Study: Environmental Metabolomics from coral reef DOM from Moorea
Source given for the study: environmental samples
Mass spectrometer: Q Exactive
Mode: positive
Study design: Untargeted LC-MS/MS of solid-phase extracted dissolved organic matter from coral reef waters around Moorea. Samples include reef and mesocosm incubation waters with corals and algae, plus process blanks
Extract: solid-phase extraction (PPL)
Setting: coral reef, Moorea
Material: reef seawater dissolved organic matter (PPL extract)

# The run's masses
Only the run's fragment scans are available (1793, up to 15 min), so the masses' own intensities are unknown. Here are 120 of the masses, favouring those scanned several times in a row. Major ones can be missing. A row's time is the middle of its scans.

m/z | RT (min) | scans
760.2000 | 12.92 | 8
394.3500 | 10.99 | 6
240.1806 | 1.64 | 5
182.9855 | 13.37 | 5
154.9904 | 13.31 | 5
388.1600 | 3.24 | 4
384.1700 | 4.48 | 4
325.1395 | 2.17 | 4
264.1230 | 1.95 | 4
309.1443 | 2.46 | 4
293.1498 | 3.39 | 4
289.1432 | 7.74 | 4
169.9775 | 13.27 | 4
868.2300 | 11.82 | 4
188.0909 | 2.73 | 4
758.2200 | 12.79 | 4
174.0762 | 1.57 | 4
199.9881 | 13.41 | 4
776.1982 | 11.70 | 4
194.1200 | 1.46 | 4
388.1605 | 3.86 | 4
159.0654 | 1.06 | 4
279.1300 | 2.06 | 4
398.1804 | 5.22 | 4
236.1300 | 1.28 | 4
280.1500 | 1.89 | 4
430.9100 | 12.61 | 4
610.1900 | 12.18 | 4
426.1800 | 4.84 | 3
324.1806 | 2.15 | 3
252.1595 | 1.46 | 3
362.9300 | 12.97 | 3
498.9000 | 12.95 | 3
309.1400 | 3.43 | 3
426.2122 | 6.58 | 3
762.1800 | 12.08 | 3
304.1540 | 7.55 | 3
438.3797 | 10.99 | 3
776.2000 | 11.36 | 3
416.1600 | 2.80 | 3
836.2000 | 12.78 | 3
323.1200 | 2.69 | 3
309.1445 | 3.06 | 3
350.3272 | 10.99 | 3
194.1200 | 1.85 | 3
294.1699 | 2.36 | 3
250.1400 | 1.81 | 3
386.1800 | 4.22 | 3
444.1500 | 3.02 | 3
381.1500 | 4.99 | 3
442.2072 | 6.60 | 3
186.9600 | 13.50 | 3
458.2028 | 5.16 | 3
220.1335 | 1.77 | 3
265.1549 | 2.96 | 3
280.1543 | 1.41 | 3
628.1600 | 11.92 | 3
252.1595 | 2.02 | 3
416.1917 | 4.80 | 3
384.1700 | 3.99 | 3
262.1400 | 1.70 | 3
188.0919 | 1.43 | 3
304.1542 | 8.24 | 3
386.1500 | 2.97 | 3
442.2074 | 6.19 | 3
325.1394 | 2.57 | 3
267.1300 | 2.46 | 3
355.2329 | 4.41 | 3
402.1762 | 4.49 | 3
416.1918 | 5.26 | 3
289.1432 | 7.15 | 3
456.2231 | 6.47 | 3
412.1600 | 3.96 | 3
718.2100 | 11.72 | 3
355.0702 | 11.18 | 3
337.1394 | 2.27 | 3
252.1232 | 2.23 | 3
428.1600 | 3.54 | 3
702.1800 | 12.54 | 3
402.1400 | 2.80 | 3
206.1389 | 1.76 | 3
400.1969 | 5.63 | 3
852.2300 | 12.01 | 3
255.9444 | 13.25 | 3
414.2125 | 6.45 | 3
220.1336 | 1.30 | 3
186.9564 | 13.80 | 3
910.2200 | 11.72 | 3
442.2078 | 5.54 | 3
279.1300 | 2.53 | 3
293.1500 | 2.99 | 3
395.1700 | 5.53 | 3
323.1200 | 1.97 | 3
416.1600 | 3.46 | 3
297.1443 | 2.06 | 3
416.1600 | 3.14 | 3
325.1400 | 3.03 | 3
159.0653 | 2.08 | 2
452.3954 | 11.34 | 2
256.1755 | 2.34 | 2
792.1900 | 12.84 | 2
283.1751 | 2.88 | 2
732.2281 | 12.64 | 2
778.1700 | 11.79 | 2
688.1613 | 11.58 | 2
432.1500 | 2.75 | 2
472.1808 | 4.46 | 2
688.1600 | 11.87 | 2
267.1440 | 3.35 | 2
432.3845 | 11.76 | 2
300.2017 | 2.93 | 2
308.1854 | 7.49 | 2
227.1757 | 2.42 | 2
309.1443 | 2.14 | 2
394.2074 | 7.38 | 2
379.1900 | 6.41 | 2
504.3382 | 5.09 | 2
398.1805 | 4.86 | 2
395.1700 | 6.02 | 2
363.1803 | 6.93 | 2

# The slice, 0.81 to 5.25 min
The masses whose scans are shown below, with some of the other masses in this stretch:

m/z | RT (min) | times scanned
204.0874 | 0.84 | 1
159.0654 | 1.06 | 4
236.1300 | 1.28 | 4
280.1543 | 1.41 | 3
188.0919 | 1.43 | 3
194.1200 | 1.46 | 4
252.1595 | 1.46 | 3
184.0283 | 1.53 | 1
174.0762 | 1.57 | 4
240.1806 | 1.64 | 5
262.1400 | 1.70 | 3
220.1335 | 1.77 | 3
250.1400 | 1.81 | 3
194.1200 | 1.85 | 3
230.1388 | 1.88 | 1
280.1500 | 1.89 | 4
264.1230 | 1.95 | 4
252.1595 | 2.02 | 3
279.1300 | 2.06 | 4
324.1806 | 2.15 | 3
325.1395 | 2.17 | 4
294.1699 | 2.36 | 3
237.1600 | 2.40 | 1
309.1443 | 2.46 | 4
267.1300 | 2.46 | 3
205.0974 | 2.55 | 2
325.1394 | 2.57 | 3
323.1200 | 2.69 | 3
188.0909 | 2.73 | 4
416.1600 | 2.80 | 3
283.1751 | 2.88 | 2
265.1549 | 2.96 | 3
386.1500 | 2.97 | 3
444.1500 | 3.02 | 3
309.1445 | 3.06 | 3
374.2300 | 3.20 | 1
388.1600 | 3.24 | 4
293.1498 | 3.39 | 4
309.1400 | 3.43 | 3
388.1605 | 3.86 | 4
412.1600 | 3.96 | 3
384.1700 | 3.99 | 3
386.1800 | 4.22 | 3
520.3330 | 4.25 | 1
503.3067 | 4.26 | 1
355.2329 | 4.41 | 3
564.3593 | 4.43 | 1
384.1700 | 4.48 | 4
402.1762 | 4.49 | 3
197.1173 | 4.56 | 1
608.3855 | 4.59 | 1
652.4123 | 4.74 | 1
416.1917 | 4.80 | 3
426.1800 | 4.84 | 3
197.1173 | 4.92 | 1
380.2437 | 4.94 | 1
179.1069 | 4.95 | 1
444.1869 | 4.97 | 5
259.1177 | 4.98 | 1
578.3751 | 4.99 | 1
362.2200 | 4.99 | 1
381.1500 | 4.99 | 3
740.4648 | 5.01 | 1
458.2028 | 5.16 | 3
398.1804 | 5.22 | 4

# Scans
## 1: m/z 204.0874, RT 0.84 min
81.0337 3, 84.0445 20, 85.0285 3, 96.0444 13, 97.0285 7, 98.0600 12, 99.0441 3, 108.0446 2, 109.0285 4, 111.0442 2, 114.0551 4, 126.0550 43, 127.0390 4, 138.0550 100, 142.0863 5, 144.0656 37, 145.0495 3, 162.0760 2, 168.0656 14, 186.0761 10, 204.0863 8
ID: Neutral formula C8H15NO6 ([M+H-H2O]+); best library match N-acetylglucosamine, SMILES C1(CO)OC(O)C(N=C(C)O)C(O)C1O. The isomer N-Acetyl-D-Mannosamine (CC(=O)NC(C=O)C(O)C(O)C(O)CO) fits about as well.
Fragment ions:
204.0863: C8H14NO5+ (precursor)
186.0761: C8H12NO4+
168.0656: C8H10NO3+
162.0760: C6H12NO4+
144.0656: C6H10NO3+
138.0550: C7H8NO2+
127.0390: C6H7O3+
126.0550: C6H8NO2+
114.0551: C5H8NO2+
109.0285: C6H5O2+
108.0446: C6H6NO+
99.0441: C5H7O2+
98.0600: C5H8NO+
97.0285: C5H5O2+
96.0444: C5H6NO+
84.0445: C4H6NO+
81.0337: C5H5O+

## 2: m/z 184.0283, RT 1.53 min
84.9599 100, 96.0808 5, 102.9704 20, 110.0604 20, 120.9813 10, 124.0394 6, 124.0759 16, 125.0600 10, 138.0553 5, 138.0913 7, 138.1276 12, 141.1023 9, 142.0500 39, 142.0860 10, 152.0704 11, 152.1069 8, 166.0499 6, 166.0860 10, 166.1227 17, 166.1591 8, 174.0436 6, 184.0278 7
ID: Fragments with one fitting formula: 124.0394 C6H6NO2+.

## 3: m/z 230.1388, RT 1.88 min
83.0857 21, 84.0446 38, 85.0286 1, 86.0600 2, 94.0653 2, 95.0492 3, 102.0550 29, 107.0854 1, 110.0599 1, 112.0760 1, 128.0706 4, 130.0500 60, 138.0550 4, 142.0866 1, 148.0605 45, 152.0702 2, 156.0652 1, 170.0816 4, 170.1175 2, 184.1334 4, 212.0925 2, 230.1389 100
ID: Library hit: O=C(O)CCC(NC1CCCCC1)C(=O)O; C11H19NO4; [M+H]+. Stereochemistry is not determined.
Fragment ions:
230.1389: C11H20NO4+ (precursor)
184.1334: C10H18NO2+
148.0605: C5H10NO4+ (*NC(CCC(=O)O)C(=O)O)
130.0500: C5H8NO3+
102.0550: C4H8NO2+
84.0446: C4H6NO+
83.0857: C6H11+ (*C1CCCCC1)

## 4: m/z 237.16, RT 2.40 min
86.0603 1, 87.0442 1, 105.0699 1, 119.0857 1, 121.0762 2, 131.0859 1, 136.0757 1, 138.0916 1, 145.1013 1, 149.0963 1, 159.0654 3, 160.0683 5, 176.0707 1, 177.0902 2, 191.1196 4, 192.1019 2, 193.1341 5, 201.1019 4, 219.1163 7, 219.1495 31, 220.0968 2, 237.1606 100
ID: Fragments with one fitting formula: 121.0762 C7H9N2+.

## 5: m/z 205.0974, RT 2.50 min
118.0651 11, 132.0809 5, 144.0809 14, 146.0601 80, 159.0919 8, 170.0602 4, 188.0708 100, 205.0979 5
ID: Tryptophan, C11H12N2O2, [M+H]+, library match (level 2). SMILES NC(Cc1c[nH]c2ccccc12)C(=O)O Alternative with the same formula: O=C(O)CNCc1c[nH]c2ccccc12. Compound class: Organoheterocyclic compounds / Indoles and derivatives.
Fragment ions:
205.0979: C11H13N2O2+ (precursor)
188.0708: C11H10NO2+
170.0602: C11H8NO+
159.0919: C10H11N2+
146.0601: C9H8NO+
144.0809: C10H10N+
132.0809: C9H10N+
118.0651: C8H8N+

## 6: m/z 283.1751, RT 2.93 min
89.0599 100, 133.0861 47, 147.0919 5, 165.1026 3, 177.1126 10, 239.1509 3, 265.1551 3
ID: Putatively Hexaethylene glycol (C12H26O7, [M+H]+): OCCOCCOCCOCCOCCOCCO. (Organic oxygen compounds / Organooxygen compounds).
Fragment ions:
177.1126: C8H17O4+ (*CCOCCOCCOCCO)
133.0861: C6H13O3+ (*CCOCCOCCO)
89.0599: C4H9O2+ (*CCOCCO)

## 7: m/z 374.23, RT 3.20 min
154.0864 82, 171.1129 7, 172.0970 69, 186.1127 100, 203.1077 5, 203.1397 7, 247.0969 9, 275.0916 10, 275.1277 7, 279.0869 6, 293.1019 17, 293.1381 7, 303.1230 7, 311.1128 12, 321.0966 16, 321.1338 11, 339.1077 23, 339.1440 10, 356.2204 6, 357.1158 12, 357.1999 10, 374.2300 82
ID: Fragments with one fitting formula: 172.0970 C8H14NO3+, 171.1129 C8H15N2O2+, 154.0864 C8H12NO2+.

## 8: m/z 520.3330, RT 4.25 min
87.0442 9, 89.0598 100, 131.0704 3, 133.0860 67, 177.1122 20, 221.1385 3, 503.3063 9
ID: undecaethylene glycol, C22H46O12, [M+NH4]+, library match (level 2). SMILES OCCOCCOCCOCCOCCOCCOCCOCCOCCOCCOCCO. (Organooxygen compounds).
Fragment ions:
503.3063: C22H47O12+
221.1385: C10H21O5+ (*CCOCCOCCOCCOCCO)
177.1122: C8H17O4+ (*CCOCCOCCOCCO)
133.0860: C6H13O3+ (*CCOCCOCCO)
131.0704: C6H11O3+
89.0598: C4H9O2+ (*CCOCCO)
87.0442: C4H7O2+

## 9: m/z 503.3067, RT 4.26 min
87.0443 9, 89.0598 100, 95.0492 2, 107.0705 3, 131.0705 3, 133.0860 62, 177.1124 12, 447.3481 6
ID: Comes out with scan 8, and together they fit one molecule, C22H46O12, as [M+NH4]+ there and [M+H]+ here. Neutral formula C22H46O12 ([M+H]+); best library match undecaethylene glycol, SMILES OCCOCCOCCOCCOCCOCCOCCOCCOCCOCCOCCO. No standard was run, so an isomer is possible.
Fragment ions:
177.1124: C8H17O4+ (*CCOCCOCCOCCO)
133.0860: C6H13O3+ (*CCOCCOCCO)
131.0705: C6H11O3+
107.0705: C4H11O3+ (*OCCOCCO)
89.0598: C4H9O2+ (*CCOCCO)
87.0443: C4H7O2+

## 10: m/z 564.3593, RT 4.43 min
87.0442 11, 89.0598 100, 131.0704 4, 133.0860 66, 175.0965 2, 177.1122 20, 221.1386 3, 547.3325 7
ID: Neutral formula C24H50O13 ([M+NH4]+); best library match dodecaethylene glycol, SMILES OCCOCCOCCOCCOCCOCCOCCOCCOCCOCCOCCOCCO.
Fragment ions:
547.3325: C24H51O13+
221.1386: C10H21O5+ (*CCOCCOCCOCCOCCO)
177.1122: C8H17O4+ (*CCOCCOCCOCCO)
175.0965: C8H15O4+
133.0860: C6H13O3+ (*CCOCCOCCO)
131.0704: C6H11O3+
89.0598: C4H9O2+ (*CCOCCO)
87.0442: C4H7O2+

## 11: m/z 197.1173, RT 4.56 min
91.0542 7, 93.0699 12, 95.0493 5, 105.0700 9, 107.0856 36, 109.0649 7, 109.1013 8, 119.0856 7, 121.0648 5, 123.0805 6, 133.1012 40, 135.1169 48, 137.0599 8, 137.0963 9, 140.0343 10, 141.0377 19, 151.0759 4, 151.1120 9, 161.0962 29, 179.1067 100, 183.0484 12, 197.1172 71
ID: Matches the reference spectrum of Loliolide. Formula C11H16O3, ion [M+H]+, structure CC1(C)CC(O)CC2(C)OC(=O)C=C12. (Organoheterocyclic compounds / Benzofurans).
Fragment ions:
197.1172: C11H17O3+ (precursor)
179.1067: C11H15O2+
161.0962: C11H13O+
151.1120: C10H15O+
151.0759: C9H11O2+
137.0963: C9H13O+
137.0599: C8H9O2+
135.1169: C10H15+
133.1012: C10H13+
123.0805: C8H11O+
121.0648: C8H9O+
119.0856: C9H11+
109.1013: C8H13+
109.0649: C7H9O+
107.0856: C8H11+
105.0700: C8H9+
95.0493: C6H7O+
93.0699: C7H9+
91.0542: C7H7+

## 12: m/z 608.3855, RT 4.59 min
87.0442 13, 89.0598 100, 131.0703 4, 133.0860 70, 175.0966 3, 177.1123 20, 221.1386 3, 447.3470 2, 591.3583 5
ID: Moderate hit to HO-PEG13-OH, OCCOCCOCCOCCOCCOCCOCCOCCOCCOCCOCCOCCOCCO; C26H54O14 as [M+NH4]+. The formula is firmer than the structure.
Fragment ions:
221.1386: C10H21O5+
177.1123: C8H17O4+
133.0860: C6H13O3+
89.0598: C4H9O2+
87.0442: C4H7O2+

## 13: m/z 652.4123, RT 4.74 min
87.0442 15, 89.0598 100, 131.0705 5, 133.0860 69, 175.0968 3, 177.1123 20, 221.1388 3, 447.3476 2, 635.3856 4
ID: Tentative: HO-PEG14-OH (C28H58O15, [M+NH4]+), OCCOCCOCCOCCOCCOCCOCCOCCOCCOCCOCCOCCOCCOCCO, or a close isomer.
Fragment ions:
635.3856: C28H59O15+
221.1388: C10H21O5+
177.1123: C8H17O4+
175.0968: C8H15O4+
133.0860: C6H13O3+
131.0705: C6H11O3+
89.0598: C4H9O2+
87.0442: C4H7O2+

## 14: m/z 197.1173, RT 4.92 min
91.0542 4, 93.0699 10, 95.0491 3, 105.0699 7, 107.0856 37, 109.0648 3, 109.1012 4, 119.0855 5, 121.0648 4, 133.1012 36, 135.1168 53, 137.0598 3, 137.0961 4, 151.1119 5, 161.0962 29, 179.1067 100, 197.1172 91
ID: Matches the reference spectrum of Loliolide. Formula C11H16O3, ion [M+H]+, structure CC1(C)CC(O)CC2(C)OC(=O)C=C12.
Fragment ions:
197.1172: C11H17O3+ (precursor)
179.1067: C11H15O2+
161.0962: C11H13O+
151.1119: C10H15O+
137.0961: C9H13O+
137.0598: C8H9O2+
135.1168: C10H15+
133.1012: C10H13+
121.0648: C8H9O+
119.0855: C9H11+
109.1012: C8H13+
109.0648: C7H9O+
107.0856: C8H11+
105.0699: C8H9+
95.0491: C6H7O+
93.0699: C7H9+
91.0542: C7H7+

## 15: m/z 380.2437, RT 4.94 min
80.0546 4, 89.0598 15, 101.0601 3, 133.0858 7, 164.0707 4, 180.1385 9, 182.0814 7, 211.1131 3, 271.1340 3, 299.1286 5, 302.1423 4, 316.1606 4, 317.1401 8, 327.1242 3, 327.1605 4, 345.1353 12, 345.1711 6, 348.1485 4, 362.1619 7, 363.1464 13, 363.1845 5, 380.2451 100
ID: Fragments with one fitting formula: 133.0858 C6H13O3+, 101.0601 C5H9O2+, 89.0598 C4H9O2+.

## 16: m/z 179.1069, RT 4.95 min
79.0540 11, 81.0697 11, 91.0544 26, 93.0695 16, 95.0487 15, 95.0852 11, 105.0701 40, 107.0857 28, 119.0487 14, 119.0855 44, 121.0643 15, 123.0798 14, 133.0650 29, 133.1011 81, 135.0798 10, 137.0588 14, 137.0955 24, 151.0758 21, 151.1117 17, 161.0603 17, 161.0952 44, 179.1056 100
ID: Elutes with scan 14, and together they fit one molecule, C11H16O3, as [M+H]+ there and [M+H-H2O]+ here. From this scan alone: Fragments with one fitting formula: 151.1117 C10H15O+, 151.0758 C9H11O2+, 133.1011 C10H13+, 119.0855 C9H11+, 107.0857 C8H11+, 105.0701 C8H9+, 95.0852 C7H11+, 93.0695 C7H9+, 91.0544 C7H7+, 81.0697 C6H9+, 79.0540 C6H7+.

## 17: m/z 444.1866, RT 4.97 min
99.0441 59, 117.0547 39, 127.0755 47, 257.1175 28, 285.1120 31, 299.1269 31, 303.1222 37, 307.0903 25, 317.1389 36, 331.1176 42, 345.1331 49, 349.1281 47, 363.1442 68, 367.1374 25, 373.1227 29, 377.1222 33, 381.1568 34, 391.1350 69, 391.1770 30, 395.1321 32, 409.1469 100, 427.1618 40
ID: Fragments with one fitting formula: 127.0755 C7H11O2+, 117.0547 C5H9O3+, 99.0441 C5H7O2+.

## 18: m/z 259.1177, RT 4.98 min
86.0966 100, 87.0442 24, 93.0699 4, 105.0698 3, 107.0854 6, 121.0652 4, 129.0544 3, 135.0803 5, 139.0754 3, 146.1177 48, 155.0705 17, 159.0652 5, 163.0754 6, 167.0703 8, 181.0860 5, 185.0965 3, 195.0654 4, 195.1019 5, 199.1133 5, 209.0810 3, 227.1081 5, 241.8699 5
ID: Fragments with one fitting formula: 159.0652 C7H11O4+, 155.0705 C8H11O3+, 135.0803 C9H11O+, 107.0854 C8H11+, 87.0442 C4H7O2+, 86.0966 C5H12N+.

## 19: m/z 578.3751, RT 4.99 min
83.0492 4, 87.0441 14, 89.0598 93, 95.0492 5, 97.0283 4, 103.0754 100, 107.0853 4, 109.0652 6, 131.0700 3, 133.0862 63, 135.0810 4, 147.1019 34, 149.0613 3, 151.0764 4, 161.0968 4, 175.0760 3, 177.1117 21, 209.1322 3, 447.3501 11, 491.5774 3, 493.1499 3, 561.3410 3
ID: Fragments with one fitting formula: 147.1019 C7H15O3+, 133.0862 C6H13O3+, 109.0652 C7H9O+, 103.0754 C5H11O2+, 89.0598 C4H9O2+, 87.0441 C4H7O2+.

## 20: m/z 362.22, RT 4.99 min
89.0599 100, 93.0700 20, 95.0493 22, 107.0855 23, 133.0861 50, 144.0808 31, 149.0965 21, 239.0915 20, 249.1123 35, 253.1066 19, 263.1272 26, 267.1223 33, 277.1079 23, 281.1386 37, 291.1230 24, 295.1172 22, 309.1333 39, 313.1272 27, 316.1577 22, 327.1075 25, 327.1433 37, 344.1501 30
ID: Probably not a sample metabolite as such: calcium adduct ion, CaC16H36NO5+.

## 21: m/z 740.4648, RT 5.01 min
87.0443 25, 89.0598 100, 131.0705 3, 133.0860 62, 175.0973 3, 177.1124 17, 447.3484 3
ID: Fragments with one fitting formula: 133.0860 C6H13O3+, 89.0598 C4H9O2+, 87.0443 C4H7O2+.

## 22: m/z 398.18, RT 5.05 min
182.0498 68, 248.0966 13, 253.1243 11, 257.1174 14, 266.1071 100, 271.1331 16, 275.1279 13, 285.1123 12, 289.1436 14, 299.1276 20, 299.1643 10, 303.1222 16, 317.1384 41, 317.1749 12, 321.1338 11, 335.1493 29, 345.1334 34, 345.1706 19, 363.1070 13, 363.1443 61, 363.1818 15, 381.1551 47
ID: No annotation.

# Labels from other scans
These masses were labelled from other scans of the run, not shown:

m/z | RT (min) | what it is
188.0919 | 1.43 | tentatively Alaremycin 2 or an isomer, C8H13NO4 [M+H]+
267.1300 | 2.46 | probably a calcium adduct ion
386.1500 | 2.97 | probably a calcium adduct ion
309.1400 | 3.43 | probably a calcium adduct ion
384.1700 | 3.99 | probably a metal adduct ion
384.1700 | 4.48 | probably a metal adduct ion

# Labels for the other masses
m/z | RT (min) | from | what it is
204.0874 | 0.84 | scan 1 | putatively N-acetylglucosamine or an isomer, C8H15NO6 [M+H-H2O]+
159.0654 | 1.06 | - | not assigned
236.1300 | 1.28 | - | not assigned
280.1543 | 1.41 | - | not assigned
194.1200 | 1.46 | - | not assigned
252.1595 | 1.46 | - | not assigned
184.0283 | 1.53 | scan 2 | not assigned
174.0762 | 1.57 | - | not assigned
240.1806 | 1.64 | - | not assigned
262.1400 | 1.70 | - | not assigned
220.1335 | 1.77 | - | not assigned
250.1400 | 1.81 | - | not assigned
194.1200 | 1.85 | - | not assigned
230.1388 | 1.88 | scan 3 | putatively O=C(O)CCC(NC1CCCCC1)C(=O)O, C11H19NO4 [M+H]+
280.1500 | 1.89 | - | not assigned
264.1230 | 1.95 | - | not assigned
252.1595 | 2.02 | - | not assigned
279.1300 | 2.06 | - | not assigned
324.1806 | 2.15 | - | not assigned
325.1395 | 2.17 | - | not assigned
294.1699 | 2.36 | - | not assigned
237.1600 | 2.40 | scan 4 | not assigned
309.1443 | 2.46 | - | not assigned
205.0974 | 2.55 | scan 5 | putatively Tryptophan or an isomer, C11H12N2O2 [M+H]+
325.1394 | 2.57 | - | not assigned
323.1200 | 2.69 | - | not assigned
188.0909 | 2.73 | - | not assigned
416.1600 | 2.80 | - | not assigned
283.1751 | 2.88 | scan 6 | putatively Hexaethylene glycol, C12H26O7 [M+H]+, usually a lab contaminant
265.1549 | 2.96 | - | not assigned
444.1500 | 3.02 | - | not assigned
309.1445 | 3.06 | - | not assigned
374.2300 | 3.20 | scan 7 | not assigned
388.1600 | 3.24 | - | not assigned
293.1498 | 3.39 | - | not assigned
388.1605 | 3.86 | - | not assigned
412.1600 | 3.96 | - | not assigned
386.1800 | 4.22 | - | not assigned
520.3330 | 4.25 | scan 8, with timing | probably [M+NH4]+ of the molecule that gives 503.3067 (putatively undecaethylene glycol), usually a lab contaminant
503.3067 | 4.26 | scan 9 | putatively undecaethylene glycol, C22H46O12 [M+H]+, usually a lab contaminant
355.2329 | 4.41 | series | probably a PEG-type polymer or detergent, one of a series 44.026 Da apart in neutral mass
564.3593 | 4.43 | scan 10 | putatively dodecaethylene glycol, C24H50O13 [M+NH4]+, usually a lab contaminant
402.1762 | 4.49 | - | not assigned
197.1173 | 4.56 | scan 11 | putatively Loliolide, C11H16O3 [M+H]+
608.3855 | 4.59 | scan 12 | tentatively HO-PEG13-OH or an isomer, C26H54O14 [M+NH4]+, usually a lab contaminant
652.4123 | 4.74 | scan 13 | tentatively HO-PEG14-OH or an isomer, C28H58O15 [M+NH4]+, usually a lab contaminant
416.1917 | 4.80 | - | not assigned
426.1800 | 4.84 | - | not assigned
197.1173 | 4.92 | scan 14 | putatively Loliolide, C11H16O3 [M+H]+
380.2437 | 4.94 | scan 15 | not assigned
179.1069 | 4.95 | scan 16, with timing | probably [M+H-H2O]+ of the molecule that gives 197.1173 (putatively Loliolide)
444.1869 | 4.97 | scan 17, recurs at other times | not assigned (perhaps background, or a peak's tail)
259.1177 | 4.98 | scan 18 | not assigned
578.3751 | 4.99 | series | probably a PEG-type polymer or detergent, one of a series 44.026 Da apart in neutral mass
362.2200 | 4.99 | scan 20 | probably a calcium adduct ion
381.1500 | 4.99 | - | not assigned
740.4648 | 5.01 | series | probably a PEG-type polymer or detergent, one of a series 44.026 Da apart in neutral mass
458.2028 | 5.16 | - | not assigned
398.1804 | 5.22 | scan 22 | not assigned

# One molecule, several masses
- At 4.26 min, 2 masses probably come from one molecule, putatively undecaethylene glycol (C22H46O12), usually a lab contaminant: 503.3067 [M+H]+ and 520.3330 [M+NH4]+.
- At 4.92 min, 2 masses probably come from one molecule, putatively Loliolide (C11H16O3): 197.1173 [M+H]+ and 179.1069 [M+H-H2O]+.